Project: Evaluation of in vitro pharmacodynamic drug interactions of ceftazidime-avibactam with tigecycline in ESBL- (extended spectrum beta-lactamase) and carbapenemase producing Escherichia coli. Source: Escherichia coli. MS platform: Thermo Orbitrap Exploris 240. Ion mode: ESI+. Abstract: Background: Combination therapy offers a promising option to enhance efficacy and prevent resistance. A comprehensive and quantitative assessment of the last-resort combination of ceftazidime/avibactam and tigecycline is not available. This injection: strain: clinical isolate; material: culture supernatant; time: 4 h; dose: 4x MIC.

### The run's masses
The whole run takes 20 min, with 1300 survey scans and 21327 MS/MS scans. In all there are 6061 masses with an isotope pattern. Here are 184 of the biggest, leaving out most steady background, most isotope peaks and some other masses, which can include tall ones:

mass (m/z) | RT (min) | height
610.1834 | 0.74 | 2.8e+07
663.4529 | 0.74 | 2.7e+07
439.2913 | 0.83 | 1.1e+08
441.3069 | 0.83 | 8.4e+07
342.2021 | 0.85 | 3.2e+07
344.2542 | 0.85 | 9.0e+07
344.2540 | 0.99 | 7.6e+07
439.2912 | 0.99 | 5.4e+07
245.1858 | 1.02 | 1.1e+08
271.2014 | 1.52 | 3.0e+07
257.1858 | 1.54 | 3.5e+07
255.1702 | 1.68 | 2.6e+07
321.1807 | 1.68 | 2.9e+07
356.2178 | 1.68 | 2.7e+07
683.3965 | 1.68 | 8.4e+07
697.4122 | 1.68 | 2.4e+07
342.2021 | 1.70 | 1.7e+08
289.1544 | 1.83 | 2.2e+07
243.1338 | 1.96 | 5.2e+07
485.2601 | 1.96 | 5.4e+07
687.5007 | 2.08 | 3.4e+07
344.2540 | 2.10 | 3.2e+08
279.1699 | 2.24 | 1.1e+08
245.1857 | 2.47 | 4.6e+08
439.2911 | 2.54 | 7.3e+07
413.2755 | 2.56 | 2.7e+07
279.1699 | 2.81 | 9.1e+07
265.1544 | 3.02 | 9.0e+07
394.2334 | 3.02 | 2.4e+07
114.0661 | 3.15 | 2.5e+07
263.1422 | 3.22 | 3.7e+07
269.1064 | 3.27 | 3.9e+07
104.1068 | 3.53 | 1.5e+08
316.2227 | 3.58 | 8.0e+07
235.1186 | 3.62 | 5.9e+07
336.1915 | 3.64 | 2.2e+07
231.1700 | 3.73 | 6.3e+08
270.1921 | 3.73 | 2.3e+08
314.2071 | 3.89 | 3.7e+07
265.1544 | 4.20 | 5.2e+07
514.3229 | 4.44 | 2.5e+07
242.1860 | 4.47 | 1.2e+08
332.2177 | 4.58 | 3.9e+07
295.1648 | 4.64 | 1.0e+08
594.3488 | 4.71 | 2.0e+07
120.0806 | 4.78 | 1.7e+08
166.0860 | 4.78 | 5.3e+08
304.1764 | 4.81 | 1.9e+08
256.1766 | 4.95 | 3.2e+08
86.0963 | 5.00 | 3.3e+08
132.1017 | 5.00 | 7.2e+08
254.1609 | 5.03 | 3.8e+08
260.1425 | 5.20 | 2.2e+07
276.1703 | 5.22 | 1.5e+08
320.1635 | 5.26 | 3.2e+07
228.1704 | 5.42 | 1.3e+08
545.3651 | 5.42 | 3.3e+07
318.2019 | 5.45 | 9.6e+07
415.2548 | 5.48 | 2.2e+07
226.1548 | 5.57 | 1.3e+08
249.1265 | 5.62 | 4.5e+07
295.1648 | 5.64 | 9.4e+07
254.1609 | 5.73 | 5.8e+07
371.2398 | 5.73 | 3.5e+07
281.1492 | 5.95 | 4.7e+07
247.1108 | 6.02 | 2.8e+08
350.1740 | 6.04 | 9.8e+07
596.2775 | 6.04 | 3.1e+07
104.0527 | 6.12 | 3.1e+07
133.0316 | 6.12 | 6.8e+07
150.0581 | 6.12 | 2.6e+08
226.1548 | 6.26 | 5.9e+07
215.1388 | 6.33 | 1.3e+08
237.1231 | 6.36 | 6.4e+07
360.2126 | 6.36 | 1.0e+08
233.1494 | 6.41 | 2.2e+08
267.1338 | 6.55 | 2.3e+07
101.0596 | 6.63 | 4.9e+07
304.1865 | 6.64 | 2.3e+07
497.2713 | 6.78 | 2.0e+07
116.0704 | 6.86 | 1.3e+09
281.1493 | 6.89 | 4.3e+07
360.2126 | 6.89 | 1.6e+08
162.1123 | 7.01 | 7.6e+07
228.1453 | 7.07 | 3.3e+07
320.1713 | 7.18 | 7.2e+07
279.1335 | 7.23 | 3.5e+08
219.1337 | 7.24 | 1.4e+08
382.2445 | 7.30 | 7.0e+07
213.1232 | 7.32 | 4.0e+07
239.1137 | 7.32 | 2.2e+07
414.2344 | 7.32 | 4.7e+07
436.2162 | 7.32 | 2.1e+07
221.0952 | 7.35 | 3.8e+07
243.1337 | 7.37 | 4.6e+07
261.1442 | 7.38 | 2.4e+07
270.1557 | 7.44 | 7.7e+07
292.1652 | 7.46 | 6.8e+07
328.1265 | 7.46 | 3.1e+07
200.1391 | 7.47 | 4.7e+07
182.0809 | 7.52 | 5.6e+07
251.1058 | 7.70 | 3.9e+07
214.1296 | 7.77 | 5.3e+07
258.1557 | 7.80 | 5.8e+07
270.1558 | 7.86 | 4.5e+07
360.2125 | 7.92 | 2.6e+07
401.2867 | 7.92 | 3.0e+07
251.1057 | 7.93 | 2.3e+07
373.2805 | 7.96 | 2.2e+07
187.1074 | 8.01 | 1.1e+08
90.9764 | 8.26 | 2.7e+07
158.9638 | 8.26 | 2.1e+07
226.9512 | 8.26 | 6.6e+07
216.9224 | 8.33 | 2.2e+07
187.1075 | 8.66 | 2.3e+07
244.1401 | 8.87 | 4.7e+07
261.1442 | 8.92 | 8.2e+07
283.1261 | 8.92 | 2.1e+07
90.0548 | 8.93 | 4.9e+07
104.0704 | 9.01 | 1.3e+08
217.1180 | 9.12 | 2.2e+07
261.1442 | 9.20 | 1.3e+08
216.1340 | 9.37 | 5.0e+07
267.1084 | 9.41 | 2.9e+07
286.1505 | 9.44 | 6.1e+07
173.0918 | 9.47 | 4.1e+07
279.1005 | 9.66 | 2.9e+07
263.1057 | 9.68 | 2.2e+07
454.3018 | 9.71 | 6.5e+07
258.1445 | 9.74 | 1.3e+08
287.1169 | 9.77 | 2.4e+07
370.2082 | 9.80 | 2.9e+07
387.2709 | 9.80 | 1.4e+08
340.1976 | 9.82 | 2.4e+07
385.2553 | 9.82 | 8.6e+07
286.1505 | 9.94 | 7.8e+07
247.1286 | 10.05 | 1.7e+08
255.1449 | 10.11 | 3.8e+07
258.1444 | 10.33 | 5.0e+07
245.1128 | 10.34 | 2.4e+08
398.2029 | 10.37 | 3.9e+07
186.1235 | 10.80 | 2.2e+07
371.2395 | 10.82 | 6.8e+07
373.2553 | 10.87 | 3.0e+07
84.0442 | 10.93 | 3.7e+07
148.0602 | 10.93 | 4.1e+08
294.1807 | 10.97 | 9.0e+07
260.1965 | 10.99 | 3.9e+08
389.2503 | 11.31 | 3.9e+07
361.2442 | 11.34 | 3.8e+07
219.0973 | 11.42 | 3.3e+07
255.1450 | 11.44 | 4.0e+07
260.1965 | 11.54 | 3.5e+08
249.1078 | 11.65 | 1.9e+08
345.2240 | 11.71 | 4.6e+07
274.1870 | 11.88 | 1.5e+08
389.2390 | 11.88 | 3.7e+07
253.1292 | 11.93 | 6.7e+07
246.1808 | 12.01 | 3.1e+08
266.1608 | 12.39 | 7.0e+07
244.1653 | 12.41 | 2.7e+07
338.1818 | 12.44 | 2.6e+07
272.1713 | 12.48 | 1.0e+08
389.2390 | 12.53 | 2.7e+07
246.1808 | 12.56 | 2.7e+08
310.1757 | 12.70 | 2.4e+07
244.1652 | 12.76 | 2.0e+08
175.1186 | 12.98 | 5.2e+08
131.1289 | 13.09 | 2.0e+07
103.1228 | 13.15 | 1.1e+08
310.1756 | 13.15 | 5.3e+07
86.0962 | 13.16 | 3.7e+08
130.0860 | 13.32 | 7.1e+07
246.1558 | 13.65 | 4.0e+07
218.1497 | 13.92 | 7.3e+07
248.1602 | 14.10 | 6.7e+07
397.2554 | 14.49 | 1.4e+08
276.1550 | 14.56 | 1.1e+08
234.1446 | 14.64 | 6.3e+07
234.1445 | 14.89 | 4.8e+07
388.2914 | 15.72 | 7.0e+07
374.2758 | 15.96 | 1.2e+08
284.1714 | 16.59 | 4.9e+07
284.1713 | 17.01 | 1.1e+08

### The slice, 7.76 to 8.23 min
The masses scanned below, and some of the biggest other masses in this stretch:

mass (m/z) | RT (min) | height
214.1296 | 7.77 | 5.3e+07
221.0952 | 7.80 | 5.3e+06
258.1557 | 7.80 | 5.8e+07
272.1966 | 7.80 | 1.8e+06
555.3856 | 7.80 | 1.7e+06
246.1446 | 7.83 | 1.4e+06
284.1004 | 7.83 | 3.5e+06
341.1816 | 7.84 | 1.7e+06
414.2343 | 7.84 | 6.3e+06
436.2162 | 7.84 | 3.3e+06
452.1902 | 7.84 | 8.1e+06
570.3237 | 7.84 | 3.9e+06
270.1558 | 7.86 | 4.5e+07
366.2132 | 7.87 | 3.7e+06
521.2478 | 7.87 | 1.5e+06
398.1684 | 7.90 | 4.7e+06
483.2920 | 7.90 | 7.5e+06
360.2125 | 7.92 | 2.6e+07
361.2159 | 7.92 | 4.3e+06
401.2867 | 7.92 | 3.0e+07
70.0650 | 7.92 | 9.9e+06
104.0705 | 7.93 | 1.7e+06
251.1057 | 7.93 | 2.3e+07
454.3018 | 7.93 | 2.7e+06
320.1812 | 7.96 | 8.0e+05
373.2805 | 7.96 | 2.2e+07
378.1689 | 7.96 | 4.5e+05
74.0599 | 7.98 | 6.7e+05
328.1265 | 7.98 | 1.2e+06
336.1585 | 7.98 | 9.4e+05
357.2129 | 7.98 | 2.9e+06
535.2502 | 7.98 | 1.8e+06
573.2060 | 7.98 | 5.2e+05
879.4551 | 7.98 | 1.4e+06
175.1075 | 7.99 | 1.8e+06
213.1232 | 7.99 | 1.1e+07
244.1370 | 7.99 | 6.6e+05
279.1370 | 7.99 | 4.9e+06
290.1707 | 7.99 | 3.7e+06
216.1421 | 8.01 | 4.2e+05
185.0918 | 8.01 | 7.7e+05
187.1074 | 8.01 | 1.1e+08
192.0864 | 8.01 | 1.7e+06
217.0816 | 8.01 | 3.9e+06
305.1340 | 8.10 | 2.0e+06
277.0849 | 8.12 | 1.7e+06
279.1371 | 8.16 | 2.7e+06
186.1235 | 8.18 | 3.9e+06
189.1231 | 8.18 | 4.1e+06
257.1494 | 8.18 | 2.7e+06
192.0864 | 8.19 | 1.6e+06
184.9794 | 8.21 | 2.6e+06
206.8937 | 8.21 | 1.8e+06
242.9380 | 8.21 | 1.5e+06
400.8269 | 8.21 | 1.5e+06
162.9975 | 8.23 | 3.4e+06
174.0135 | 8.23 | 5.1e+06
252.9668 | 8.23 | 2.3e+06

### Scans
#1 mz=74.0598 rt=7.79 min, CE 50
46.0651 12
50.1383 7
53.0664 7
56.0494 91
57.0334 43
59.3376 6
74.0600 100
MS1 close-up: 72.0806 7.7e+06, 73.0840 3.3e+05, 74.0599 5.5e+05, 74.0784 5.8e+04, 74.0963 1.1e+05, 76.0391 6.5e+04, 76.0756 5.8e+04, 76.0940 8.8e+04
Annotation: Composition C3H8NO+; not identified further. May be an in-source fragment.
Annotated peaks: 46.0651: C2H8N+ (CO lost); 56.0494: C3H6N+ (H2O lost); 57.0334: C3H5O+ (NH3 lost); 74.0600: precursor

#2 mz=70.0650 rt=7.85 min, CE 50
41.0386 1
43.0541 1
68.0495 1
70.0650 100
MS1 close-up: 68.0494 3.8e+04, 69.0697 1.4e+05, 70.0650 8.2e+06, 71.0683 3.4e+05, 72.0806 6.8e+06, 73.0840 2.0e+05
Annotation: Composition C4H8N+; not identified further. May be an in-source fragment.
Annotated peaks: 41.0386: C3H5+ (CH3N lost); 43.0541: C3H7+ (HCN lost); 70.0650: precursor

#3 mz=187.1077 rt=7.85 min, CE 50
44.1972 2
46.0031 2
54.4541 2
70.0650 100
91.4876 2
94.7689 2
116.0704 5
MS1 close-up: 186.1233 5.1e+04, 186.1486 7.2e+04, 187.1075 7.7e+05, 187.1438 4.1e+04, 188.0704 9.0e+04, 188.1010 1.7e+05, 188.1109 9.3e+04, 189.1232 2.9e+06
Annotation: C8H15N2O3+; most likely C8H14N2O3 as [M+H]+. No structure assigned. Likely class: Carboxylic acids and derivatives.
Annotated peaks: 70.0650: C4H8N+; 116.0704: C5H10NO2+ (C3H5NO lost)
Ranked candidates for C8H14N2O3 [M+H]+: Alanyl-proline, CC(N)C(=O)N1CCCC1C(=O)O 0.32; other 0.68

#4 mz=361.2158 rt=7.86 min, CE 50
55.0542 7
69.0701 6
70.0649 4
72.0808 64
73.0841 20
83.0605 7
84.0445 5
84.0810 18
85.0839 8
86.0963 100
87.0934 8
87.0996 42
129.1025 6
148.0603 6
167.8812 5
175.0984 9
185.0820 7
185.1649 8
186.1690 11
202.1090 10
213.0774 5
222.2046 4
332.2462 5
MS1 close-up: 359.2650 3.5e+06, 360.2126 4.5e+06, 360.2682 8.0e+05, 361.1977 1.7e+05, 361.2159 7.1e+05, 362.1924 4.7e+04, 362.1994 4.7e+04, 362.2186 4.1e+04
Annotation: C16H30N3O6+; most likely C16H29N3O6 as [M+H]+. No structure assigned. What was isolated is the M+1 isotope of that ion.

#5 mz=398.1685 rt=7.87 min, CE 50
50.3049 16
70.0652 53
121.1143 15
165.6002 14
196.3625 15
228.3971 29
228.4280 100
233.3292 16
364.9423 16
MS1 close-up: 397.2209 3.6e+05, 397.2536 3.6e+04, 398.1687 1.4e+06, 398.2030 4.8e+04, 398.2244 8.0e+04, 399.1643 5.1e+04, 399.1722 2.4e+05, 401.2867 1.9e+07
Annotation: Composition C16H29KN3O6+; not identified further. This ion alone may not settle the call. Much of the strong signal is not assigned to this ion.

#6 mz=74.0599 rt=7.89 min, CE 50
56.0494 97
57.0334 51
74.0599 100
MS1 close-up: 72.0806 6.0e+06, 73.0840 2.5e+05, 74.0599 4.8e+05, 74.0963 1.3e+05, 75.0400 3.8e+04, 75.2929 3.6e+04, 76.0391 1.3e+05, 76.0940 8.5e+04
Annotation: Composition C3H8NO+; not identified further. May be an in-source fragment.
Annotated peaks: 56.0494: C3H6N+ (H2O lost); 57.0334: C3H5O+ (NH3 lost); 74.0599: precursor

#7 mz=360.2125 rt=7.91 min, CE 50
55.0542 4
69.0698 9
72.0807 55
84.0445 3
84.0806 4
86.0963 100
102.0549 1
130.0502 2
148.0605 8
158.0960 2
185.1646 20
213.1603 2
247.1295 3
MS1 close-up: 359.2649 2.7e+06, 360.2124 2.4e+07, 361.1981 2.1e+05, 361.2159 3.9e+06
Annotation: [M+H]+ of C16H29N3O6; a weak lead is Ile-Val-Glu, CCC(C)C(N)C(=O)NC(C(=O)NC(CCC(=O)O)C(=O)O)C(C)C or something close to it. Likely class: Polypeptides.
Annotated peaks: 69.0698: C5H9+; 72.0807: C4H10N+; 86.0963: C5H12N+; 148.0605: C5H10NO4+; 185.1646: C10H21N2O+
Ranked candidates for C16H29N3O6 [M+H]+: Ile-Val-Glu, CCC(C)C(N)C(=O)NC(C(=O)NC(CCC(=O)O)C(=O)O)C(C)C 0.30; Leu-Val-Glu, CC(C)CC(N)C(=O)NC(C(=O)NC(CCC(=O)O)C(=O)O)C(C)C 0.06; Val-Ile-Glu, CCC(C)C(NC(=O)C(N)C(C)C)C(=O)NC(CCC(=O)O)C(=O)O 0.04; other 0.60

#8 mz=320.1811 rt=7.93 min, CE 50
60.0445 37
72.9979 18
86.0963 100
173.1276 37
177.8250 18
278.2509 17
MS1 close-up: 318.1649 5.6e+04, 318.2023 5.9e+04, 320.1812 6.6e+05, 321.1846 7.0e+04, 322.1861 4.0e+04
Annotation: C13H26N3O6+; most likely C13H25N3O6 as [M+H]+. No structure assigned.
Annotated peaks: 60.0445: C2H6NO+; 86.0963: C5H12N+; 173.1276: C8H17N2O2+
Ranked candidates for C13H25N3O6 [M+H]+: Ser-Leu-Thr, CC(C)CC(NC(=O)C(N)CO)C(=O)NC(C(=O)O)C(C)O 0.13; Ser-Ile-Thr, CCC(C)C(NC(=O)C(N)CO)C(=O)NC(C(=O)O)C(C)O 0.11; other 0.76

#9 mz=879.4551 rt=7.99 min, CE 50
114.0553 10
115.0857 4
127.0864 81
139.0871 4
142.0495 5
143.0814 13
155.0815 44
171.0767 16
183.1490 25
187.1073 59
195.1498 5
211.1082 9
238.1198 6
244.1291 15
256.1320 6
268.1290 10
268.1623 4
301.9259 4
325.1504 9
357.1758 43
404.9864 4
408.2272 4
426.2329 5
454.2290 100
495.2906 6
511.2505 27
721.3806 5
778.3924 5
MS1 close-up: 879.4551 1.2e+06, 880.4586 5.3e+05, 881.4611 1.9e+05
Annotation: Best ion formula, uncertain: C39H63N10O13+.
Annotated peaks: 114.0553: C5H8NO2+; 127.0864: C6H11N2O+; 139.0871: C7H11N2O+; 142.0495: C6H8NO3+; 143.0814: C6H11N2O2+; 155.0815: C7H11N2O2+; 171.0767: C7H11N2O3+; 183.1490: C10H19N2O+; 187.1073: C8H15N2O3+; 195.1498: C11H19N2O+; 211.1082: C10H15N2O3+; 244.1291: C10H18N3O4+; 268.1290: C12H18N3O4+; 325.1504: C14H21N4O5+; 408.2272: C24H30N3O3+; 426.2329: C18H36NO10+; 495.2906: C22H43N2O10+

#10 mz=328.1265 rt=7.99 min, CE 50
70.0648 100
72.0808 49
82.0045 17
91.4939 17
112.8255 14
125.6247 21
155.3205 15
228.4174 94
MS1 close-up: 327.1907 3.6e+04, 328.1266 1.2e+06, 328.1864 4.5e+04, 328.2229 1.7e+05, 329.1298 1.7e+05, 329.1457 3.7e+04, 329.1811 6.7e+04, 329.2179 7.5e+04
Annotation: C12H23KN3O5+; most likely C12H23N3O5 as [M+K]+. No structure assigned. This ion alone may not settle the call.
Annotated peaks: 70.0648: C4H8N+; 72.0808: C4H10N+

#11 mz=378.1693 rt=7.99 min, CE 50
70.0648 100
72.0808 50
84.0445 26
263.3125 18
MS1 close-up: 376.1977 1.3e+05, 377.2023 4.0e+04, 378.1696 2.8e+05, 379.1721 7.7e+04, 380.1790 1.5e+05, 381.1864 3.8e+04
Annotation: [M+H]+ of C15H27N3O6S; a weak lead is Glu-Val-Met, CSCCC(NC(=O)C(NC(=O)C(N)CCC(=O)O)C(C)C)C(=O)O or something close to it. This scan alone may not settle the call.
Annotated peaks: 70.0648: C4H8N+; 72.0808: C4H10N+; 84.0445: C4H6NO+

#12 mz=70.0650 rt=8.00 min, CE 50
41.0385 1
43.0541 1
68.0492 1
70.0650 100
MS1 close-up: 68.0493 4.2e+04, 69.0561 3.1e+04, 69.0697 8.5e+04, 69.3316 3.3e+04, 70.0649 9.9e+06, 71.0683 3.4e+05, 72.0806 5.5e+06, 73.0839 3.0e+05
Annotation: Composition C4H8N+; not identified further. May be an in-source fragment.
Annotated peaks: 41.0385: C3H5+ (CH3N lost); 43.0541: C3H7+ (HCN lost); 70.0650: precursor

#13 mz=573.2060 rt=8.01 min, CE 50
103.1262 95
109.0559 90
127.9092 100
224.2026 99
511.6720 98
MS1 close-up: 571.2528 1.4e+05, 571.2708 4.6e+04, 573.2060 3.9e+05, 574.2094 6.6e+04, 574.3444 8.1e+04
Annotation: Composition C24H34KN6O8+; not identified further. This ion alone may not settle the call. Much of the strong signal is not assigned to this ion.

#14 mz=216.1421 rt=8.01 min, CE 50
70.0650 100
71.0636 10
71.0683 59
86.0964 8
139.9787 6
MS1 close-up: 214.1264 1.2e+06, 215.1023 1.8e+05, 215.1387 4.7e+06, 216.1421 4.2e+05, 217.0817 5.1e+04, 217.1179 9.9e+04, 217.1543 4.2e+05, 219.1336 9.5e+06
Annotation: C10H19N2O3+; most likely C10H18N2O3 as [M+H]+. No structure assigned. Likely class: Carboxylic acids and derivatives. What was isolated is the M+1 isotope of that ion.

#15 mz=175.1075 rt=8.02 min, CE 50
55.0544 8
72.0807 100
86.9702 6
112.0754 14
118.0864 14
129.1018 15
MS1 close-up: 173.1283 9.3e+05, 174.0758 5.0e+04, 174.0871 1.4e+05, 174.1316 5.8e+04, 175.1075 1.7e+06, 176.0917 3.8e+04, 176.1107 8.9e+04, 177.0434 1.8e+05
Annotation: [M+H]+ of C7H14N2O3; a weak lead is Gly-Val, CC(C)C(NC(=O)CN)C(=O)O or something close to it. Likely class: Carboxylic acids and derivatives.
Annotated peaks: 55.0544: C4H7+; 72.0807: C4H10N+; 112.0754: C6H10NO+ (CH5NO2 lost); 118.0864: C5H12NO2+ (C2H3NO lost); 129.1018: C6H13N2O+ (CH2O2 lost)

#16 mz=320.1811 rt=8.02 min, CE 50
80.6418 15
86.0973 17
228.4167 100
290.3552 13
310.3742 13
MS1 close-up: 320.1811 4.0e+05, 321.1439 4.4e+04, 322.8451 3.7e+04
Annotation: Composition C13H26N3O6+; not identified further. This scan alone may not settle the call. Much of the strong signal is not assigned to this ion.

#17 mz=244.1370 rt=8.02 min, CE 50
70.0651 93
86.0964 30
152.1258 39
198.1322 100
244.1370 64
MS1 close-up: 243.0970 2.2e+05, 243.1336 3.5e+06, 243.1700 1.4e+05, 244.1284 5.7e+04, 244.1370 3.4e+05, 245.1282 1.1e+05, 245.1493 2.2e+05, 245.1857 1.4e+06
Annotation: Composition C11H19N2O4+; not identified further. What was isolated is the M+1 isotope of that ion.

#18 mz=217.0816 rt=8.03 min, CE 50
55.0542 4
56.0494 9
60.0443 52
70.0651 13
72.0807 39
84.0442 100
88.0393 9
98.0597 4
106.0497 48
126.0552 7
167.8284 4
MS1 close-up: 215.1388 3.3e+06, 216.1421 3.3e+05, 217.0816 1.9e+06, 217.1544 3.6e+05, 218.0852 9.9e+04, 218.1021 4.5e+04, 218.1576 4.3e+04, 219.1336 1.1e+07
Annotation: [M+H]+ of C8H12N2O5; a weak lead is O=C1CCC(C(=O)NC(CO)C(=O)O)N1 or something close to it. Likely class: Carboxylic acids and derivatives.
Annotated peaks: 55.0542: C4H7+; 56.0494: C3H6N+; 60.0443: C2H6NO+; 70.0651: C4H8N+; 72.0807: C4H10N+; 84.0442: C4H6NO+; 88.0393: C3H6NO2+; 98.0597: C5H8NO+; 106.0497: C3H8NO3+; 126.0552: C6H8NO2+ (C2H5NO3 lost)
Ranked candidates: O=C1CCC(C(=O)NC(CO)C(=O)O)N1 as [M+H]+ 0.35; H-glu-ser-oh, NC(CCC(=O)O)C(=O)NC(CO)C(=O)O as [M+H-H2O]+ 0.09; other 0.56

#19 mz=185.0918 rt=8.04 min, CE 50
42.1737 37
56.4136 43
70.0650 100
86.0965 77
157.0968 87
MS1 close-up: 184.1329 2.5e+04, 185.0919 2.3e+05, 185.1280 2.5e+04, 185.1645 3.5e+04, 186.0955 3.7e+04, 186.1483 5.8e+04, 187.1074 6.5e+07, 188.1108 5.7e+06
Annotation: C8H13N2O3+; most likely C8H12N2O3 as [M+H]+. No structure assigned.
Annotated peaks: 70.0650: C4H8N+; 86.0965: C5H12N+ (C3HNO3 lost); 157.0968: C7H13N2O2+ (CO lost)
Ranked candidates for C8H12N2O3 [M+H]+: O=C1NC(CO)C(=O)N2CCCC12 0.10; other 0.90

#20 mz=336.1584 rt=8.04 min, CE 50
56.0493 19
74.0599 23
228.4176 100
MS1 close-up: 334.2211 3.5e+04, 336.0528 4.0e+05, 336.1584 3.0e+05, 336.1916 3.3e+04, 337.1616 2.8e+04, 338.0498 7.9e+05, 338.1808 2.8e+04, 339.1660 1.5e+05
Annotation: Composition C13H26N3O5S+; not identified further. This scan alone may not settle the call. Much of the strong signal is not assigned to this ion. The spectrum may be mixed.

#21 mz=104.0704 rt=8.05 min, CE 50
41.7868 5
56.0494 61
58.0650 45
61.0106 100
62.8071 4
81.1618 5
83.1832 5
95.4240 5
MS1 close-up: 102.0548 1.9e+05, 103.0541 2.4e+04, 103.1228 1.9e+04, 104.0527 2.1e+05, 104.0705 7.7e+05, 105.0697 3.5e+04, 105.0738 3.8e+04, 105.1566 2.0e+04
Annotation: C4H10NO2+; most likely C4H9NO2 as [M+H]+. No structure assigned.
Annotated peaks: 56.0494: C3H6N+ (CH4O2 lost); 58.0650: C3H8N+ (CH2O2 lost)
Ranked candidates for C4H9NO2 [M+H]+: (3-aminooxetan-3-yl)methanol, NC1(CO)COC1 0.11; other 0.89

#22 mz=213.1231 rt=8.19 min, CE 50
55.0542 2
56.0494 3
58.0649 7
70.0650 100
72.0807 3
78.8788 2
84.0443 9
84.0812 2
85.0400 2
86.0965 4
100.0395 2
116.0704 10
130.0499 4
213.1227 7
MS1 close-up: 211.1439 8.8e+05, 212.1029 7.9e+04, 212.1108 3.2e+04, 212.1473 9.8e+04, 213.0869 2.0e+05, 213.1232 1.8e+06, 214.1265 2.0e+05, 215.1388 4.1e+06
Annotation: [M+H]+ of C10H16N2O3; a weak lead is Pro-Pro, O=C(O)C1CCCN1C(=O)C1CCCN1 or something close to it. Likely class: Carboxylic acids and derivatives.
Annotated peaks: 58.0649: C3H8N+; 70.0650: C4H8N+; 84.0443: C4H6NO+; 116.0704: C5H10NO2+ (C5H7NO lost); 213.1227: precursor

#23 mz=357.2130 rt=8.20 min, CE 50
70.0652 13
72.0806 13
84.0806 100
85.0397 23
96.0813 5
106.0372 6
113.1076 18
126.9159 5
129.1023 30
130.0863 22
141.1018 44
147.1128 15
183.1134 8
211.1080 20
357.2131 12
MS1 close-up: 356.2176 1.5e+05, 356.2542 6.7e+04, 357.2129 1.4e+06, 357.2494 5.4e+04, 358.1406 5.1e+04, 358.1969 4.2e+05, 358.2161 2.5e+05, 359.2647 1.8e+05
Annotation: C16H29N4O5+; most likely C16H28N4O5 as [M+H]+. No structure assigned.
Annotated peaks: 70.0652: C4H8N+; 72.0806: C4H10N+; 84.0806: C5H10N+; 85.0397: C3H5N2O+; 96.0813: C6H10N+; 113.1076: C6H13N2+; 129.1023: C6H13N2O+; 130.0863: C6H12NO2+; 141.1018: C7H13N2O+; 147.1128: C6H15N2O2+; 183.1134: C9H15N2O2+; 211.1080: C10H15N2O3+; 357.2131: precursor
Ranked candidates for C16H28N4O5 [M+H]+: PyroGlu-Val-Lys, CC(C)C(NC(=O)C1CCC(=O)N1)C(=O)NC(CCCCN)C(=O)O 0.26; other 0.74

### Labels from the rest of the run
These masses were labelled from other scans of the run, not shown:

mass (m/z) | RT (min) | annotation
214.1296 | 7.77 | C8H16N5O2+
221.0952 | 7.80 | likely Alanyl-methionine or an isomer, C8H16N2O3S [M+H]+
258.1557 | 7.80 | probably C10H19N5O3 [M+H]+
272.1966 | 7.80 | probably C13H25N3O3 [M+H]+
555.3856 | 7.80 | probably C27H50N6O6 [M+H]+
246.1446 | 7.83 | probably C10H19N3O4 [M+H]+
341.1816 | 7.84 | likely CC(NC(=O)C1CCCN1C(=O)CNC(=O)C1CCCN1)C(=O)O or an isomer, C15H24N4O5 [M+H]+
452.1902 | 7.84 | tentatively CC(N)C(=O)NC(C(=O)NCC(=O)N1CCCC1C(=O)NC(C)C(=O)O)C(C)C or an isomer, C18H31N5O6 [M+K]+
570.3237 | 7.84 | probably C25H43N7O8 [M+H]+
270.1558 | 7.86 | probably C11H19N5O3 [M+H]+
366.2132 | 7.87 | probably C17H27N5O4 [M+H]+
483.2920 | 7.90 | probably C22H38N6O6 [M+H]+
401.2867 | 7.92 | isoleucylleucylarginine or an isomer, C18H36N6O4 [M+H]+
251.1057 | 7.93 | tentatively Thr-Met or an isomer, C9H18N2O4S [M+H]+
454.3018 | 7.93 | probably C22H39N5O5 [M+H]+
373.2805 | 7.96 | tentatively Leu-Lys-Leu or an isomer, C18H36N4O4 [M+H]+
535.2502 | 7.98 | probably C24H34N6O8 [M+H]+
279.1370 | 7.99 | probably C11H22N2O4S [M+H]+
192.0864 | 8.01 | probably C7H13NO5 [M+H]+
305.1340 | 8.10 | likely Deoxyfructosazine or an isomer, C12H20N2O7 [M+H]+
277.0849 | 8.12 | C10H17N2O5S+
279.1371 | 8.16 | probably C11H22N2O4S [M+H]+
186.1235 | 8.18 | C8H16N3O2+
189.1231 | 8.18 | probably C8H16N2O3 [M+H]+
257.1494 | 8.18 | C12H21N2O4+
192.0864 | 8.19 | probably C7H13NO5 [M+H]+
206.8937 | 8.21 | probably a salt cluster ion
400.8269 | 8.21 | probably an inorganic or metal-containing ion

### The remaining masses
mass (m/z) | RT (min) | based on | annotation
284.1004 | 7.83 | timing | probably [M+K]+ of the molecule that gives 246.1446 (C10H19N3O4)
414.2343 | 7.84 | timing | probably [M+H]+ of the molecule that gives 452.1902 (C18H31N5O6)
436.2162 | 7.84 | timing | probably [M+Na]+ of the molecule that gives 452.1902 (C18H31N5O6)
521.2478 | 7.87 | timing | probably [M+K]+ of the molecule that gives 483.2920 (C22H38N6O6)
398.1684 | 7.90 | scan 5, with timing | probably [M+K]+ of the molecule that gives 360.2125 (tentatively Ile-Val-Glu or an isomer)
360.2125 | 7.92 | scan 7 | tentatively Ile-Val-Glu or an isomer, C16H29N3O6 [M+H]+
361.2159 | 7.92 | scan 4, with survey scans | probably an isotope peak of 360.2125
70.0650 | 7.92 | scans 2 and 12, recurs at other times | C4H8N+ (perhaps background, or a peak's tail)
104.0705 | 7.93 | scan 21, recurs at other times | probably C4H9NO2 [M+H]+ (perhaps background, or a peak's tail)
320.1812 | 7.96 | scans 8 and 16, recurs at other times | probably C13H25N3O6 [M+H]+ (perhaps background, or a peak's tail)
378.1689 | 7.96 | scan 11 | tentatively Glu-Val-Met or an isomer, C15H27N3O6S [M+H]+
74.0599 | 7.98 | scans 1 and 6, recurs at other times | C3H8NO+ (perhaps background, or a peak's tail)
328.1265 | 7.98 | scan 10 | probably C12H23N3O5 [M+K]+
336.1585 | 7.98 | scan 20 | probably C13H26N3O5S+ (the spectrum may be mixed)
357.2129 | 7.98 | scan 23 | probably C16H28N4O5 [M+H]+
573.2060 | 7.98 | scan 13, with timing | probably [M+K]+ of the molecule that gives 535.2502 (C24H34N6O8)
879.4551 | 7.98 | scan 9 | tentatively C39H63N10O13+
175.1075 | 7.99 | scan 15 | tentatively Gly-Val or an isomer, C7H14N2O3 [M+H]+
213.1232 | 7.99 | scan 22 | tentatively Pro-Pro or an isomer, C10H16N2O3 [M+H]+
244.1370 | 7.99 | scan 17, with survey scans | probably an isotope peak of 243.1336
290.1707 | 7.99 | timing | probably [M+H]+ of the molecule that gives 328.1265 (C12H23N3O5)
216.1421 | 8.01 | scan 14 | perhaps an isotope peak of C10H19N2O3+
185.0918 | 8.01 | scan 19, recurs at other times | probably C8H12N2O3 [M+H]+ (perhaps background, or a peak's tail)
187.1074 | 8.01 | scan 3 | probably C8H14N2O3 [M+H]+
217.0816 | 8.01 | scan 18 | tentatively O=C1CCC(C(=O)NC(CO)C(=O)O)N1 or an isomer, C8H12N2O5 [M+H]+
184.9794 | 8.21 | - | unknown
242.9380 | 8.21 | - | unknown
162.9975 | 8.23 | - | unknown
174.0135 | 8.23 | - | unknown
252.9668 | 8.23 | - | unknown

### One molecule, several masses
- At 7.83 min, 2 masses probably come from one molecule, C10H19N3O4: 246.1446 [M+H]+ and 284.1004 [M+K]+.
- At 7.84 min, 3 masses probably come from one molecule, tentatively CC(N)C(=O)NC(C(=O)NCC(=O)N1CCCC1C(=O)NC(C)C(=O)O)C(C)C or an isomer (C18H31N5O6): 452.1902 [M+K]+, 414.2343 [M+H]+ and 436.2162 [M+Na]+.
- At 7.90 min, 2 masses probably come from one molecule, C22H38N6O6: 483.2920 [M+H]+ and 521.2478 [M+K]+.
- At 7.92 min, 2 masses probably come from one molecule, tentatively Ile-Val-Glu or an isomer (C16H29N3O6): 360.2125 [M+H]+ and 398.1684 [M+K]+.
- At 7.98 min, 2 masses probably come from one molecule, C12H23N3O5: 328.1265 [M+K]+ and 290.1707 [M+H]+.
- At 7.98 min, 2 masses probably come from one molecule, C24H34N6O8: 535.2502 [M+H]+ and 573.2060 [M+K]+.